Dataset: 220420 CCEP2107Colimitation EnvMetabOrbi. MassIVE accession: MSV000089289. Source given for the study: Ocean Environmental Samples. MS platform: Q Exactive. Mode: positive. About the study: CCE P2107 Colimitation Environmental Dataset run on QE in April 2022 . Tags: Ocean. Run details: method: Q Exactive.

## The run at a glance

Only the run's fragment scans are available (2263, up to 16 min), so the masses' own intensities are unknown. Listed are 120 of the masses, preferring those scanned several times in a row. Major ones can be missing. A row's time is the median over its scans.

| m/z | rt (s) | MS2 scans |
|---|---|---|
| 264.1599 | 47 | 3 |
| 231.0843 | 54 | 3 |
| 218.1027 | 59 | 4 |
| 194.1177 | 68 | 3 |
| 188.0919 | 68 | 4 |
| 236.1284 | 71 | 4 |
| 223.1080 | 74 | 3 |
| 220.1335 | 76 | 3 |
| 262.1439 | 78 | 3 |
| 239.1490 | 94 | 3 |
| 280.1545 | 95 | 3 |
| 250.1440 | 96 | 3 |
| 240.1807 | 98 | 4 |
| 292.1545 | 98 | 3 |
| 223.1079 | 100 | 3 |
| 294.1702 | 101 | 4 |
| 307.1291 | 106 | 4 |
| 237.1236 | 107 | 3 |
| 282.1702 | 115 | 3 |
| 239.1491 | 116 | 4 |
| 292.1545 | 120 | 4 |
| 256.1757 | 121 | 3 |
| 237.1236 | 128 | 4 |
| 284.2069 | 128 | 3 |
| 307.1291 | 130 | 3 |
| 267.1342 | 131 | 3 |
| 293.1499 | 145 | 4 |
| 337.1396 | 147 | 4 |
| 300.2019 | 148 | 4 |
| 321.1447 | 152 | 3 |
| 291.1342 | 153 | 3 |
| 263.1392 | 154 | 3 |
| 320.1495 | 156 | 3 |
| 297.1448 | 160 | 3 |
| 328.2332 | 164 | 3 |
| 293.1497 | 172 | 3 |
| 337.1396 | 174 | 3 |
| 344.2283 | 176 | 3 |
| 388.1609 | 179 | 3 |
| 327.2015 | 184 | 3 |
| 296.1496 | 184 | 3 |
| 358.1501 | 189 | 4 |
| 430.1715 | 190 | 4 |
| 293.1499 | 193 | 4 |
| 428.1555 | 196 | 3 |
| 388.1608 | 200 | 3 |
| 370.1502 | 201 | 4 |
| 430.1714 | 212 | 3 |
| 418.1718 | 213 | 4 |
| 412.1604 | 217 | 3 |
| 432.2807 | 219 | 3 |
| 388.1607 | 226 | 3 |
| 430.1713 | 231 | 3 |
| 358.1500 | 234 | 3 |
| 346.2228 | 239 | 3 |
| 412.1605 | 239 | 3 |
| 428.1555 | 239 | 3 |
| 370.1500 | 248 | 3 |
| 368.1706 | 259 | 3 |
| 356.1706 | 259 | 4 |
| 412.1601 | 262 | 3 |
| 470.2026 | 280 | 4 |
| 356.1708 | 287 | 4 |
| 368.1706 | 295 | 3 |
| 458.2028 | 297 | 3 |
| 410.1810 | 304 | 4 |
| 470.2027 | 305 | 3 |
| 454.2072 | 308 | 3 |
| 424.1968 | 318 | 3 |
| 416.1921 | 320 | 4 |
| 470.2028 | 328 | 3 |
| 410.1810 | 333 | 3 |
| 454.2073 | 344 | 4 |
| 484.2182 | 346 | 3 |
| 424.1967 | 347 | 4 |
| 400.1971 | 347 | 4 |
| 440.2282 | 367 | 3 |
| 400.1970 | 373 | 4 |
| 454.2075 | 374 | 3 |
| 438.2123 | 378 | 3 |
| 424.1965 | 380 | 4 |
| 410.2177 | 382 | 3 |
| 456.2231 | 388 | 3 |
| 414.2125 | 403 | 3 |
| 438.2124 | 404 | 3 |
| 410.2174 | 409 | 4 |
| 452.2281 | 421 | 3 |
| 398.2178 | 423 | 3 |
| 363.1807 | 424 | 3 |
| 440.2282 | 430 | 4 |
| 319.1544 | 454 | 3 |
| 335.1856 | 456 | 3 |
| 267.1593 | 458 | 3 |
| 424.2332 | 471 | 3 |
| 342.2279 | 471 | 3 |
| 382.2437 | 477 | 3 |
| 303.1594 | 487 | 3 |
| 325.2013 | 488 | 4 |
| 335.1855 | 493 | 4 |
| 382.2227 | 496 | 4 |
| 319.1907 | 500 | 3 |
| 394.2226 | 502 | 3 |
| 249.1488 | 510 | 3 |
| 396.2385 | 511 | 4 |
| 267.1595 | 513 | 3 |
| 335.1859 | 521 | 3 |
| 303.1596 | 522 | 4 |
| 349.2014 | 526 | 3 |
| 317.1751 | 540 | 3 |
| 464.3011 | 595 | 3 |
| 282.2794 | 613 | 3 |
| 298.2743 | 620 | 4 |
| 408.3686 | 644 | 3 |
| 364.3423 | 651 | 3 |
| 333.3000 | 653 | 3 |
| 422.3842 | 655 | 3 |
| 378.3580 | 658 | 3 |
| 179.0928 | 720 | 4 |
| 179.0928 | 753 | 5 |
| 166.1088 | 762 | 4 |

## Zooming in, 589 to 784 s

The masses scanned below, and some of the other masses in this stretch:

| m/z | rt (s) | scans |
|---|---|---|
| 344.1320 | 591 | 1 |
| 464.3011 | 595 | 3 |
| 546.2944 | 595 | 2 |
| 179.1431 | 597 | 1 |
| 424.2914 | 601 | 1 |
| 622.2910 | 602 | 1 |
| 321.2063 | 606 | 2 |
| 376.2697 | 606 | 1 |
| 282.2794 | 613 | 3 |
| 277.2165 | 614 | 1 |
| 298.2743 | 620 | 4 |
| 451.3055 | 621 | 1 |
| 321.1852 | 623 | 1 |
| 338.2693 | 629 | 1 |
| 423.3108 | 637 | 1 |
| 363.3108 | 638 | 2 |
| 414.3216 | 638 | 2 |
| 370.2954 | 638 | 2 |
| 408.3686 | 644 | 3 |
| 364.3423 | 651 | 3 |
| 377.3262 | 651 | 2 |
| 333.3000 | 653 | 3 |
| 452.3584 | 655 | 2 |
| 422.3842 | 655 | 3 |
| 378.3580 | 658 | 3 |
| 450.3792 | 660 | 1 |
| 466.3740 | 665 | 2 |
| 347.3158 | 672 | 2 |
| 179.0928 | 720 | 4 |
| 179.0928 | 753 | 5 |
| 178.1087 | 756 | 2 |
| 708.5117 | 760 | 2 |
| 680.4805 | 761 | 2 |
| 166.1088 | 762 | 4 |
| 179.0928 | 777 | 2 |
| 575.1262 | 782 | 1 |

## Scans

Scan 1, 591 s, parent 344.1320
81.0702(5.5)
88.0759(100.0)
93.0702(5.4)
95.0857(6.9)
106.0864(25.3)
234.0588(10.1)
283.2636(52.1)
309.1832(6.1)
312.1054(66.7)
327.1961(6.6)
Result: Losses from the precursor: CH4O to 312.1054. Small ions: 106.0864 C4H12NO2+, 95.0857 C7H11+, 93.0702 C7H9+, 88.0759 C4H10NO+, 81.0702 C6H9+.

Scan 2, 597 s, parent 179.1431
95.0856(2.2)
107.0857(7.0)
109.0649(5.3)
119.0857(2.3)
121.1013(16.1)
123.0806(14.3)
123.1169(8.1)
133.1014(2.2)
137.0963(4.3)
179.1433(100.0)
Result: The ion is C12H19O+. Confidence 1.00.
Annotated peaks: 179.1433 C12H19O+ precursor; 137.0963 C9H13O+; 133.1014 C10H13+; 123.1169 C9H15+; 123.0806 C8H11O+; 121.1013 C9H13+; 119.0857 C9H11+; 109.0649 C7H9O+; 107.0857 C8H11+; 95.0856 C7H11+

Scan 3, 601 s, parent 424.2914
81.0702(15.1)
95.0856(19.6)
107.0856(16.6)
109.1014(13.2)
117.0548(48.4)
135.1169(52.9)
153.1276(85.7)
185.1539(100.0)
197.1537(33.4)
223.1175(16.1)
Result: C20H42NO8+; most likely C20H38O8 as [M+NH4]+. No structure assigned. Confidence 0.97.
Annotated peaks: 223.1175 C9H19O6+; 197.1537 C12H21O2+; 185.1539 C11H21O2+; 153.1276 C10H17O+; 135.1169 C10H15+; 117.0548 C5H9O3+; 109.1014 C8H13+; 107.0856 C8H11+; 95.0856 C7H11+; 81.0702 C6H9+

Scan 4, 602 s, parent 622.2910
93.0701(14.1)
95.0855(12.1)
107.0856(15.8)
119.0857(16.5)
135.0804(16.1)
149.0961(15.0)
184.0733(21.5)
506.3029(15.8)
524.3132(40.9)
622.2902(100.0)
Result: Best formula C28H49NO10P2 as [M+H]+; not identified further.
Annotated peaks: 622.2902 C28H50NO10P2+ precursor; 524.3132 C28H47NO6P+; 184.0733 C5H15NO4P+; 149.0961 C10H13O+; 135.0804 C9H11O+; 119.0857 C9H11+; 107.0856 C8H11+; 95.0855 C7H11+; 93.0701 C7H9+

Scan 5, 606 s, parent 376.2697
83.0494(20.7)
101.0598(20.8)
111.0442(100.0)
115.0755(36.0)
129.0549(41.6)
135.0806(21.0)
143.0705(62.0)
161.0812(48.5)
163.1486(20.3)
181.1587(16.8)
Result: C19H38NO6+; most likely C19H34O6 as [M+NH4]+. No structure assigned. Confidence 0.96. Likely class: Fatty Acyls.
Annotated peaks: 181.1587 C12H21O+; 163.1486 C12H19+; 161.0812 C7H13O4+; 143.0705 C7H11O3+; 135.0806 C9H11O+; 129.0549 C6H9O3+; 115.0755 C6H11O2+; 111.0442 C6H7O2+; 101.0598 C5H9O2+; 83.0494 C5H7O+

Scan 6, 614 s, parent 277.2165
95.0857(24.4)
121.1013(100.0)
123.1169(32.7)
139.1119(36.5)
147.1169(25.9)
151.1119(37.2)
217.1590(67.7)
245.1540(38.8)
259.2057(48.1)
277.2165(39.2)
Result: The ion is C18H29O2+. Confidence 1.00.
Annotated peaks: 277.2165 C18H29O2+ precursor; 259.2057 C18H27O+; 217.1590 C15H21O+; 151.1119 C10H15O+; 147.1169 C11H15+; 139.1119 C9H15O+; 123.1169 C9H15+; 121.1013 C9H13+; 95.0857 C7H11+

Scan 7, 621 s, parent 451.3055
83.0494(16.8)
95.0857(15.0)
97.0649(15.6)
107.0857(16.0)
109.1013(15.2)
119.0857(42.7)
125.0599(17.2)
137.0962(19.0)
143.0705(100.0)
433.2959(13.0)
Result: The ion is C26H43O6+. Confidence 0.97.
Annotated peaks: 433.2959 C26H41O5+; 143.0705 C7H11O3+; 137.0962 C9H13O+; 125.0599 C7H9O2+; 119.0857 C9H11+; 109.1013 C8H13+; 107.0857 C8H11+; 97.0649 C6H9O+; 95.0857 C7H11+; 83.0494 C5H7O+

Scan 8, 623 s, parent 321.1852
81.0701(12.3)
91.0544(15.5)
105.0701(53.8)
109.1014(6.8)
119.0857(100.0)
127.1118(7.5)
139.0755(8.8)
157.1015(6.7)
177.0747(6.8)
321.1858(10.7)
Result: The ion is C22H25O2+. Possibly formed in the source. Confidence 0.97.
Annotated peaks: 321.1858 C22H25O2+ precursor; 157.1015 C12H13+; 139.0755 C8H11O2+; 127.1118 C8H15O+; 119.0857 C9H11+; 109.1014 C8H13+; 105.0701 C8H9+; 91.0544 C7H7+; 81.0701 C6H9+

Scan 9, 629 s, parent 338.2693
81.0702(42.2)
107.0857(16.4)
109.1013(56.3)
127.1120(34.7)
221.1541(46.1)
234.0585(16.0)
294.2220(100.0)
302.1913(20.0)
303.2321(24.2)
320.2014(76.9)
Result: Best ion formula, uncertain: C20H36NO3+. Confidence 0.82.
Annotated peaks: 303.2321 C20H31O2+; 221.1541 C14H21O2+; 127.1120 C8H15O+; 109.1013 C8H13+; 107.0857 C8H11+; 81.0702 C6H9+

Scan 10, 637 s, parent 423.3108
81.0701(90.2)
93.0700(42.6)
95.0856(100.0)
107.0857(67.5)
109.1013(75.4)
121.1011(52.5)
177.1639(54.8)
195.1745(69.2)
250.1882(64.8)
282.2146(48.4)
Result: C25H43O5+; most likely C25H42O5 as [M+H]+. No structure assigned. Confidence 0.84.
Annotated peaks: 195.1745 C13H23O+; 177.1639 C13H21+; 121.1011 C9H13+; 109.1013 C8H13+; 107.0857 C8H11+; 95.0856 C7H11+; 93.0700 C7H9+; 81.0701 C6H9+

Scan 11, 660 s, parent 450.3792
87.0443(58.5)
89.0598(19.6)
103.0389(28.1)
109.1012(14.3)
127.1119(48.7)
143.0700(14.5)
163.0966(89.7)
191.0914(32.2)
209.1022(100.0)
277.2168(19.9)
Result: Best ion formula, uncertain: C24H52NO6+. A better scan would help confirm this. Confidence 0.75.
Annotated peaks: 209.1022 C8H17O6+; 191.0914 C8H15O5+; 163.0966 C7H15O4+; 143.0700 C7H11O3+; 127.1119 C8H15O+; 109.1012 C8H13+; 103.0389 C4H7O3+; 87.0443 C4H7O2+

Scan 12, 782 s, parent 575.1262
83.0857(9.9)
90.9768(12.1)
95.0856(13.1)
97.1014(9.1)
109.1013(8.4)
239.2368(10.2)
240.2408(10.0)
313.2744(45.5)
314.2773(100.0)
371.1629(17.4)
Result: Small ions: 109.1013 C8H13+, 97.1014 C7H13+, 95.0856 C7H11+, 83.0857 C6H11+.

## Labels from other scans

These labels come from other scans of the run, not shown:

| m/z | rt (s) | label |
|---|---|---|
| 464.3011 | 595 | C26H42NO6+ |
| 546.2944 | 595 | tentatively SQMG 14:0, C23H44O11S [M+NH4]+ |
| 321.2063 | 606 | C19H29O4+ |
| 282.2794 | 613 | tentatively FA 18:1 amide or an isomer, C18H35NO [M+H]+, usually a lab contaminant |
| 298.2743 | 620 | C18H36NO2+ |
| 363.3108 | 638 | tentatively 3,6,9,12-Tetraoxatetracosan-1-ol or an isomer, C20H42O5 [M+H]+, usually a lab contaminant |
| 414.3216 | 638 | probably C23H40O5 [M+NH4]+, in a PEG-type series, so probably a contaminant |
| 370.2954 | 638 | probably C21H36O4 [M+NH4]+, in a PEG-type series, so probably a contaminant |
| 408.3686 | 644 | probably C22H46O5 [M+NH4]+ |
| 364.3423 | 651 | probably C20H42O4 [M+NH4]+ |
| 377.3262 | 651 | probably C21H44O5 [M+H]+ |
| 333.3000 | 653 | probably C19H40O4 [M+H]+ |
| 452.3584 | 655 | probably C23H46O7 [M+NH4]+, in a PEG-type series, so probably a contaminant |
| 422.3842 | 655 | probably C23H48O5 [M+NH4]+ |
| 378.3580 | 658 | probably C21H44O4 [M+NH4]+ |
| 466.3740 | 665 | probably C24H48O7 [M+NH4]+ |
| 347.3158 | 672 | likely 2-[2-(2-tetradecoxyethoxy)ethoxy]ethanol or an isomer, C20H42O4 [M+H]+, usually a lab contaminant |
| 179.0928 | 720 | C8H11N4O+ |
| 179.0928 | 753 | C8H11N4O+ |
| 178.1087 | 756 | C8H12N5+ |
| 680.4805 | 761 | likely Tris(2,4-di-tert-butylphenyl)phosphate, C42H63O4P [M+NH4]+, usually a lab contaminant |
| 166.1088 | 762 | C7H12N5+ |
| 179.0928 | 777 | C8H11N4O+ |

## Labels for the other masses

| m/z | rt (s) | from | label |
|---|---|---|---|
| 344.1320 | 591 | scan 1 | unknown |
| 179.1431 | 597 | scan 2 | C12H19O+ |
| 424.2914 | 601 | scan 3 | probably C20H38O8 [M+NH4]+ |
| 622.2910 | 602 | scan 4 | probably C28H49NO10P2 [M+H]+ |
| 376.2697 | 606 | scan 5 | probably C19H34O6 [M+NH4]+ |
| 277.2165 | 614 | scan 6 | C18H29O2+ |
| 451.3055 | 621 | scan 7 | C26H43O6+ |
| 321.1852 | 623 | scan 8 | probably C22H25O2+ |
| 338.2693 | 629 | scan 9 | tentatively C20H36NO3+ |
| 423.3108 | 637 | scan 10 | probably C25H42O5 [M+H]+ |
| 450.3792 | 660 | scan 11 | tentatively C24H52NO6+ |
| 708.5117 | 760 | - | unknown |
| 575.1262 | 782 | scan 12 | unknown |